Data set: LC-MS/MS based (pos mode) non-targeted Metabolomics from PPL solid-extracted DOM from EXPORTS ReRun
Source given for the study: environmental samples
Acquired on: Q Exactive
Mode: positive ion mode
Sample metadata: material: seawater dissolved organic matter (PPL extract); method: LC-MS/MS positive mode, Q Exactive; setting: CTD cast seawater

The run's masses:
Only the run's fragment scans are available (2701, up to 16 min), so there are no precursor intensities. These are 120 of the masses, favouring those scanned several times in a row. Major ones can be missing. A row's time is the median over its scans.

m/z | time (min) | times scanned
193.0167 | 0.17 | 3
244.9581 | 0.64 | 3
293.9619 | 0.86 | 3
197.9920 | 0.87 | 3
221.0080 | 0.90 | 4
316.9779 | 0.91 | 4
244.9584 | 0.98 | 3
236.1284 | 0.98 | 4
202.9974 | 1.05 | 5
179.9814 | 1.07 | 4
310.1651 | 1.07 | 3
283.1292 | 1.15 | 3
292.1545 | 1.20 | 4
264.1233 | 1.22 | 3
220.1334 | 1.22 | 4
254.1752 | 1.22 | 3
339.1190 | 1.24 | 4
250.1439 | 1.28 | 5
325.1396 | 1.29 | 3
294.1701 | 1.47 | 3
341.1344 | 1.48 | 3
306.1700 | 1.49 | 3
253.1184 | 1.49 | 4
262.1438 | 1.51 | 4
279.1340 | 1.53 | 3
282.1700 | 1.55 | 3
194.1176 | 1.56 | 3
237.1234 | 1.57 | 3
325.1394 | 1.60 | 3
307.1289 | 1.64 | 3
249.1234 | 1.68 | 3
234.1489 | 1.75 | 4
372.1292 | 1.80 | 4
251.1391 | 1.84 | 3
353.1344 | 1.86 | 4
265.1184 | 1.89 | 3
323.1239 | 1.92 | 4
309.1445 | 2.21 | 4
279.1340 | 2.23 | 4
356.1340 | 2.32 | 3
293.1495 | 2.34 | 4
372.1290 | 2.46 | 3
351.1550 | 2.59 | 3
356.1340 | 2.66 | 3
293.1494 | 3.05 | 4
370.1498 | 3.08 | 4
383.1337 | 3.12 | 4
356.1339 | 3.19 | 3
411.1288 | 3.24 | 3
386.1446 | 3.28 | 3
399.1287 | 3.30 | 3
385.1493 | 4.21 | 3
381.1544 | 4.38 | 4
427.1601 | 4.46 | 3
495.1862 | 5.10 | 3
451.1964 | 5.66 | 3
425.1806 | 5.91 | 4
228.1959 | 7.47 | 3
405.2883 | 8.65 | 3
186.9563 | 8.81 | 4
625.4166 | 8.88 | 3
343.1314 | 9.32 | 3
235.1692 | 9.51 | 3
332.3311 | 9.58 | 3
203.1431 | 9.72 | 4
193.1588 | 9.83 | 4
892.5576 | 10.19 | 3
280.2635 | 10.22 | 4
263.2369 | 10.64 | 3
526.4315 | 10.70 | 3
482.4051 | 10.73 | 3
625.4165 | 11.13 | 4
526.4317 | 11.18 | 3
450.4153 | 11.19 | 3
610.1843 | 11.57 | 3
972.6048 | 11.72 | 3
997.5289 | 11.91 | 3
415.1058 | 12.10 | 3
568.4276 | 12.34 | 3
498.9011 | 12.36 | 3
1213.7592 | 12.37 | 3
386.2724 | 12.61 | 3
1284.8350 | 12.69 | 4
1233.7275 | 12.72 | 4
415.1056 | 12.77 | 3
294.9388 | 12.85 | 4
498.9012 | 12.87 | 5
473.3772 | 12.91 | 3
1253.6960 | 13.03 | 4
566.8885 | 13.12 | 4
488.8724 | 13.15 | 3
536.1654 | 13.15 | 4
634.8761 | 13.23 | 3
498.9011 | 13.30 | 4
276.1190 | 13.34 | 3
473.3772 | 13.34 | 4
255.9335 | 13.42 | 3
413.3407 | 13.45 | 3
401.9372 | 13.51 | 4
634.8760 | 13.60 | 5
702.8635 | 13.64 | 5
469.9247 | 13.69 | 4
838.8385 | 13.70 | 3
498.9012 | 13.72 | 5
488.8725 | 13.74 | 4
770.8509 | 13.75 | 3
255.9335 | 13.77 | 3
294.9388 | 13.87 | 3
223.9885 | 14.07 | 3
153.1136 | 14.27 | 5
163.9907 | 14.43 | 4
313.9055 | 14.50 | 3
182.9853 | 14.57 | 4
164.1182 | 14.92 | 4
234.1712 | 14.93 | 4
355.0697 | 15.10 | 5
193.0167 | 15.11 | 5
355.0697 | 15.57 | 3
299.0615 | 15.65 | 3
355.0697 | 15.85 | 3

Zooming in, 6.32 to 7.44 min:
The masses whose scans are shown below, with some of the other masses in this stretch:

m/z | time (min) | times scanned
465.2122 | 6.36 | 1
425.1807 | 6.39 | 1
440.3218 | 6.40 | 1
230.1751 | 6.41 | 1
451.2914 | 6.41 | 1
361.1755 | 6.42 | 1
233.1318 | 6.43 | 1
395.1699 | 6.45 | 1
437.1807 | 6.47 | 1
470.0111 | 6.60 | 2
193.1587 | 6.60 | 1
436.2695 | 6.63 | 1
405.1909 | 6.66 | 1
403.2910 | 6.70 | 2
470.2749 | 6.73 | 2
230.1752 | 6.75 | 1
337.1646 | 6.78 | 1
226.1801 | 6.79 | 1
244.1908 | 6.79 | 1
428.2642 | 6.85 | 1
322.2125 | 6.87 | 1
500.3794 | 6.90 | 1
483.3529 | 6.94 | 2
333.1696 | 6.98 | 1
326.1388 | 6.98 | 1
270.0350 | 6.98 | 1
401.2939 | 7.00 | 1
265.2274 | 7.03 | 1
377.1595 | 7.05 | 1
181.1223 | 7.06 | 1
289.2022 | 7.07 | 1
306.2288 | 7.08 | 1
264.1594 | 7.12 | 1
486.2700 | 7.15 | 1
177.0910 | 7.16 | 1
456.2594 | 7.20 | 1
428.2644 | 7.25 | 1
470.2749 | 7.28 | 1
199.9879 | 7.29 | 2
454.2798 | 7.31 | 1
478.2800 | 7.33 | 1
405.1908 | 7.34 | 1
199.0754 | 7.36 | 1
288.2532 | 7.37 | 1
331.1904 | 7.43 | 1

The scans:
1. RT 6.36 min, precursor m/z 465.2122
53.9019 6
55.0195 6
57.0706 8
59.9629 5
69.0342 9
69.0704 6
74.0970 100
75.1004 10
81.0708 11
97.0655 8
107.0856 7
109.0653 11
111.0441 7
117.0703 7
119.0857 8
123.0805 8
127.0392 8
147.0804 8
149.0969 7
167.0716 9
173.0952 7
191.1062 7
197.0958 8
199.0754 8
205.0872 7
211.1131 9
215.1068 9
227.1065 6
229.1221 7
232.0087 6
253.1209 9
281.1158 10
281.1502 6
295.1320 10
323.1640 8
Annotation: Tentative composition C24H33O9+. This ion alone may not settle the call. Some main peaks are unassigned, so the spectrum may be mixed.

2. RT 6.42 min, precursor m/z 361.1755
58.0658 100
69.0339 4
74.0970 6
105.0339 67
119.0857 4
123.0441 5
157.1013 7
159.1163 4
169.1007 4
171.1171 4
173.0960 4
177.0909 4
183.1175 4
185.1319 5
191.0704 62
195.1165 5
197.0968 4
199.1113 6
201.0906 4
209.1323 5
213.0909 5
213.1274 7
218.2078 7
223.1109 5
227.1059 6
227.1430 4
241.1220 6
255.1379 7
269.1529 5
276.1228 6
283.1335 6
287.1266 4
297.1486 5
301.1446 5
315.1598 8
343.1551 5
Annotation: By mass alone: 157.1013 C12H13+, 74.0970 C4H12N+. No formula scored well. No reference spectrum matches.

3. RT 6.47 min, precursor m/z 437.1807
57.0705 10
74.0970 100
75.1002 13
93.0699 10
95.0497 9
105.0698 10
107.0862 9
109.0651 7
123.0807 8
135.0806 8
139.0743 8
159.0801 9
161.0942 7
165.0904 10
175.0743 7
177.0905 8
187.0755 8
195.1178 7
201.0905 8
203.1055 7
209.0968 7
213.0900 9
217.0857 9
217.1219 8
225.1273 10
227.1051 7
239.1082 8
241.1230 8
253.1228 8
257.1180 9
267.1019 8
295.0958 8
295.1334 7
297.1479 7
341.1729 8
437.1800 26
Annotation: By mass alone: 135.0806 C9H11O+, 123.0807 C8H11O+, 109.0651 C7H9O+, 107.0862 C8H11+, 105.0698 C8H9+, 95.0497 C6H7O+, 93.0699 C7H9+, 74.0970 C4H12N+, 57.0705 C4H9+. No formula scored well. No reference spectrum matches.

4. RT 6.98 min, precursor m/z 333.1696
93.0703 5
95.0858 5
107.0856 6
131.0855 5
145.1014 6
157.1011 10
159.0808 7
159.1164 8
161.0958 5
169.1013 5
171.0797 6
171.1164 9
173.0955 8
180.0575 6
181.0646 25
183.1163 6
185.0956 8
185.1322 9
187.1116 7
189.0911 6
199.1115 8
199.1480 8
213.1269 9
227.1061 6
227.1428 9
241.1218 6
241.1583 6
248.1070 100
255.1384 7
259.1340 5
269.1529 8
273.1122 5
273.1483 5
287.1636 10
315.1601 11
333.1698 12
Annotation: Likely formula C19H24O5 ([M+H]+, ion C19H25O5+). Some main peaks are unassigned, so the spectrum may be mixed.

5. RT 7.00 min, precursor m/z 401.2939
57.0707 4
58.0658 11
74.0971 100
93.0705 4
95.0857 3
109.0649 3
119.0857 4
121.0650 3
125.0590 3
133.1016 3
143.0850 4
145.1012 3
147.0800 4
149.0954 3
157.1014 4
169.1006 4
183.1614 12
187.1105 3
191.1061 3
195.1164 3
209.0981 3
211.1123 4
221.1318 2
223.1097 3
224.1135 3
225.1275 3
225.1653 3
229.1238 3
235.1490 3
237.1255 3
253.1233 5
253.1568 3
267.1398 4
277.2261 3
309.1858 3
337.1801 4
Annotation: By mass alone: 74.0971 C4H12N+, 58.0658 C3H8N+. No formula scored well. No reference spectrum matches.

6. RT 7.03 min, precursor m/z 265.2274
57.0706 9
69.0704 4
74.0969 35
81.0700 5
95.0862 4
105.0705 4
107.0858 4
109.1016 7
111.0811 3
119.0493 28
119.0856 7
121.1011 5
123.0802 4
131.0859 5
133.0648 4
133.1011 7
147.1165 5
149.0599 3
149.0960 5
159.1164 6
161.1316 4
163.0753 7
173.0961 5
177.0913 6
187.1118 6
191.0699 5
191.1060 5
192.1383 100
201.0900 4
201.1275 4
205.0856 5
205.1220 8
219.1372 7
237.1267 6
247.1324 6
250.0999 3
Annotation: Tentative composition C16H29N2O+. This ion alone may not settle the call. Estimated probability 0.56.
Peak formulas, by exact mass: m/z 192.1383 C12H18NO+ (loss of C4H11N); m/z 149.0960 C10H13O+; m/z 147.1165 C11H15+; m/z 133.1011 C10H13+; m/z 131.0859 C10H11+; m/z 121.1011 C9H13+; m/z 119.0856 C9H11+; m/z 119.0493 C8H7O+; m/z 109.1016 C8H13+; m/z 107.0858 C8H11+; m/z 105.0705 C8H9+; m/z 81.0700 C6H9+; m/z 74.0969 C4H12N+; m/z 69.0704 C5H9+; m/z 57.0706 C4H9+

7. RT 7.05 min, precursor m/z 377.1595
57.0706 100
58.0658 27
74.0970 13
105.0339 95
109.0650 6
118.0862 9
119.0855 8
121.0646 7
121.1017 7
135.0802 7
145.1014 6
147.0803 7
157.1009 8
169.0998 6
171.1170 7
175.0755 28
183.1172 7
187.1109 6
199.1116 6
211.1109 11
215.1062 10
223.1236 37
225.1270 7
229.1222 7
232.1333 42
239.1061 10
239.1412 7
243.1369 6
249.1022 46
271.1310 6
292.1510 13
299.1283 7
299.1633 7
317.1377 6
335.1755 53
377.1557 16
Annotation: Tentative composition C20H25O7+.

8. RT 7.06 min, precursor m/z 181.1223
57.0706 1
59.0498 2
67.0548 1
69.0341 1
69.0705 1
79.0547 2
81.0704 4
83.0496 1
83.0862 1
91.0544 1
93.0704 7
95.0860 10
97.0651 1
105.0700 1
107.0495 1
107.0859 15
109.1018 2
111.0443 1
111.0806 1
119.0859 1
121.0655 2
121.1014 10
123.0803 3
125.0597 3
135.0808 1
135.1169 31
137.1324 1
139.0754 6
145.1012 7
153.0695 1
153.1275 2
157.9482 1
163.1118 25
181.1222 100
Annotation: [M+H]+ of C11H16O2, probably Dihydroactinidiolide, CC1(C)CCCC2(C)OC(=O)C=C12. Estimated probability 0.84. Likely class: Benzofurans.
Candidates for C11H16O2 [M+H]+, with the chance of each: Dihydroactinidiolide, CC1(C)CCCC2(C)OC(=O)C=C12 (84%); not listed (16%)
Peak formulas, by exact mass: m/z 181.1222 precursor; m/z 163.1118 C11H15O+ (loss of H2O); m/z 153.1275 C10H17O+ (loss of CO); m/z 145.1012 C11H13+ (loss of 2 H2O); m/z 139.0754 C8H11O2+ (loss of C3H6); m/z 135.1169 C10H15+ (loss of CH2O2); m/z 125.0597 C7H9O2+ (loss of C4H8); m/z 123.0803 C8H11O+ (loss of C3H6O); m/z 121.1014 C9H13+ (loss of C2H4O2); m/z 121.0655 C8H9O+ (loss of C3H8O); m/z 119.0859 C9H11+ (loss of C2H6O2); m/z 109.1018 C8H13+ (loss of C3H4O2); m/z 107.0859 C8H11+ (loss of C3H6O2); m/z 95.0860 C7H11+ (loss of C4H6O2); m/z 93.0704 C7H9+ (loss of C4H8O2); m/z 81.0704 C6H9+; m/z 79.0547 C6H7+; m/z 69.0705 C5H9+; m/z 59.0498 C3H7O+

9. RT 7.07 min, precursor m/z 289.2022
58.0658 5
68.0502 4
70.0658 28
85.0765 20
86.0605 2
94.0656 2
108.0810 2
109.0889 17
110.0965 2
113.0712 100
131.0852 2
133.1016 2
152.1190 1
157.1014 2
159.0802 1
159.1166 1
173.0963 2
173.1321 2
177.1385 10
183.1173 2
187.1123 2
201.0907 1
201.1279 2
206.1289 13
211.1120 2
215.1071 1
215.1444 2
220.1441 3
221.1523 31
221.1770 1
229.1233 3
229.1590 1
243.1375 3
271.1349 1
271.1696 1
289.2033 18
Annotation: By mass alone: 113.0712 C5H9N2O+, 85.0765 C4H9N2+, 70.0658 C4H8N+. No formula scored well. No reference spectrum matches.

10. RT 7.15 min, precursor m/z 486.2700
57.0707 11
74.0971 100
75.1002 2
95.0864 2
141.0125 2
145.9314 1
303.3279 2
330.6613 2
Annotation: By mass alone: 74.0971 C4H12N+. Ranked ion formulas (unconfirmed): C24H40NO9+ 0.52. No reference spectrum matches.

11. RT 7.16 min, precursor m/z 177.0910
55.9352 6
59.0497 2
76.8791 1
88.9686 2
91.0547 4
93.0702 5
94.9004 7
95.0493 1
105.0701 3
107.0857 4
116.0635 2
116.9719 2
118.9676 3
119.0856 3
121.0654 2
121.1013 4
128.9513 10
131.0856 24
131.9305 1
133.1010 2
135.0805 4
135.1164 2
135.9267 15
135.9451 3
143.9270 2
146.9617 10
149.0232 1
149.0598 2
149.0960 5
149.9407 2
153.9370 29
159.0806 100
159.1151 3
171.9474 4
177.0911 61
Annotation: Likely formula C11H12O2 ([M+H]+, ion C11H13O2+). Estimated probability 0.85.
Peak formulas, by exact mass: m/z 177.0911 precursor; m/z 159.0806 C11H11O+ (loss of H2O); m/z 149.0960 C10H13O+ (loss of CO); m/z 131.0856 C10H11+ (loss of CH2O2); m/z 107.0857 C8H11+ (loss of C3H2O2); m/z 93.0702 C7H9+ (loss of C4H4O2); m/z 91.0547 C7H7+ (loss of C4H6O2)

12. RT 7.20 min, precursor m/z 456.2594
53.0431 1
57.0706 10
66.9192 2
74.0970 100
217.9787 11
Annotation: Tentative composition C23H38NO8+. This ion alone may not settle the call. Estimated probability 0.52.
Peak formulas, by exact mass: m/z 74.0970 C4H12N+; m/z 57.0706 C4H9+

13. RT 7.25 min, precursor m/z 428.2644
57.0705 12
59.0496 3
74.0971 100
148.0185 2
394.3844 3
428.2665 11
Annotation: Tentative composition C22H38NO7+. Estimated probability 0.57.
Peak formulas, by exact mass: m/z 428.2665 precursor; m/z 74.0971 C4H12N+; m/z 57.0705 C4H9+

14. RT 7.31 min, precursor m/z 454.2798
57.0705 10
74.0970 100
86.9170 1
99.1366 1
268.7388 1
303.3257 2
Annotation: Tentative composition C24H40NO7+. This scan alone may not settle the call. Estimated probability 0.70.
Peak formulas, by exact mass: m/z 74.0970 C4H12N+; m/z 57.0705 C4H9+

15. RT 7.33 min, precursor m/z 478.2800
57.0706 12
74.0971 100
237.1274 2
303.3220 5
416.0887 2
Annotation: By mass alone: 74.0971 C4H12N+. Ranked ion formulas (unconfirmed): C26H40NO7+ 0.29. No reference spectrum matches.

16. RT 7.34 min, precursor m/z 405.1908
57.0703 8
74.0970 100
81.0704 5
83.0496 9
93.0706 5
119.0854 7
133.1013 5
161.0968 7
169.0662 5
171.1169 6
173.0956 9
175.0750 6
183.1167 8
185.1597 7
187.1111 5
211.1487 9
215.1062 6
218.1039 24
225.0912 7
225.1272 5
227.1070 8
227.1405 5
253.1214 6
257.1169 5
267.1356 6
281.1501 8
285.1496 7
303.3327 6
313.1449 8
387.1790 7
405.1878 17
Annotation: The ion is C22H29O7+. This scan alone may not settle the call. Some main peaks are unassigned, so the spectrum may be mixed.

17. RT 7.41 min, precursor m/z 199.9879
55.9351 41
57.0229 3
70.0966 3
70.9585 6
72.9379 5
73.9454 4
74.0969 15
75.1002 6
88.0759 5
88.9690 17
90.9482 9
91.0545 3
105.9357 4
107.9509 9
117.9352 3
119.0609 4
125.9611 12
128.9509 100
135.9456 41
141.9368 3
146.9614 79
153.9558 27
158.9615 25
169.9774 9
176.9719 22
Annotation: Reads as inorganic or metal-containing ion. Estimated probability 0.80.

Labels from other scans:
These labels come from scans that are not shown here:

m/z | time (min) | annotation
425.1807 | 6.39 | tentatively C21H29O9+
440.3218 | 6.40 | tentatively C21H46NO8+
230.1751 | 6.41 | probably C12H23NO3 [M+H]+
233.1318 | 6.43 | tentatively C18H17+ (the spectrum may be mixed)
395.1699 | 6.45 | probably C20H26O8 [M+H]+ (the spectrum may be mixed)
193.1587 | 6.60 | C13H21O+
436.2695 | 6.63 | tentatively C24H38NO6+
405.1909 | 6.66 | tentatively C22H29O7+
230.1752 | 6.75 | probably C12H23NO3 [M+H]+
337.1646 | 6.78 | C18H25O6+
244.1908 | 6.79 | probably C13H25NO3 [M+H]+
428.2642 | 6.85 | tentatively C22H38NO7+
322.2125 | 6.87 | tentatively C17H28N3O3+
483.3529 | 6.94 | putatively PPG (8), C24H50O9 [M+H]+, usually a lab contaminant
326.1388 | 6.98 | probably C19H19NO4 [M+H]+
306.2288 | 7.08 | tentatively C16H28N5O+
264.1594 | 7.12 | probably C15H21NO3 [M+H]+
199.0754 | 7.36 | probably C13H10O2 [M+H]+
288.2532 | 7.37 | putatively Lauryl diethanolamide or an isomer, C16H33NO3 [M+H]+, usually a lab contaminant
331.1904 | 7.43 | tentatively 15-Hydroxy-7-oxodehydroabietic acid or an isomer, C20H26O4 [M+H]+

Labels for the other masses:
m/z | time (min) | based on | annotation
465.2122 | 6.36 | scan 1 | tentatively C24H33O9+ (the spectrum may be mixed)
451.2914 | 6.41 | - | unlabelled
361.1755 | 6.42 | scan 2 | unlabelled
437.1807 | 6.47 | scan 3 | unlabelled
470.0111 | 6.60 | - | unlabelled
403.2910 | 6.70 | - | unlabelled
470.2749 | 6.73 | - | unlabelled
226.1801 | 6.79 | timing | probably [M+H-H2O]+ of the molecule that gives 244.1908 (C13H25NO3)
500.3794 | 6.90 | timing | probably [M+NH4]+ of the molecule that gives 483.3529 (putatively PPG (8)), usually a lab contaminant
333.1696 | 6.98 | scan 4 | probably C19H24O5 [M+H]+ (the spectrum may be mixed)
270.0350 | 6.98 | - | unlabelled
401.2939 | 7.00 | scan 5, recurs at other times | unlabelled (perhaps background, or a peak's tail)
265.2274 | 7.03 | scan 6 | tentatively C16H29N2O+
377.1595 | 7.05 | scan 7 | tentatively C20H25O7+
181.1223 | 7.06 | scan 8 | likely Dihydroactinidiolide, C11H16O2 [M+H]+
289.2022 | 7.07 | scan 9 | unlabelled
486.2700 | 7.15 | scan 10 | unlabelled
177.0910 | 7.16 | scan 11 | probably C11H12O2 [M+H]+
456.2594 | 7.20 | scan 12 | tentatively C23H38NO8+
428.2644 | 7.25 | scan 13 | tentatively C22H38NO7+
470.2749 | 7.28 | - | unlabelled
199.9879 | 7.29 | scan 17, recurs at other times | probably an inorganic or metal-containing ion (perhaps background, or a peak's tail)
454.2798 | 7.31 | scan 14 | tentatively C24H40NO7+
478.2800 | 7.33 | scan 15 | unlabelled
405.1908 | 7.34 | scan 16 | probably C22H29O7+ (the spectrum may be mixed)

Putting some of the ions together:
- At 6.79 min, 2 masses probably come from one molecule, C13H25NO3: 244.1908 [M+H]+ and 226.1801 [M+H-H2O]+.
- At 6.94 min, 2 masses probably come from one molecule, putatively PPG (8) (C24H50O9), usually a lab contaminant: 483.3529 [M+H]+ and 500.3794 [M+NH4]+.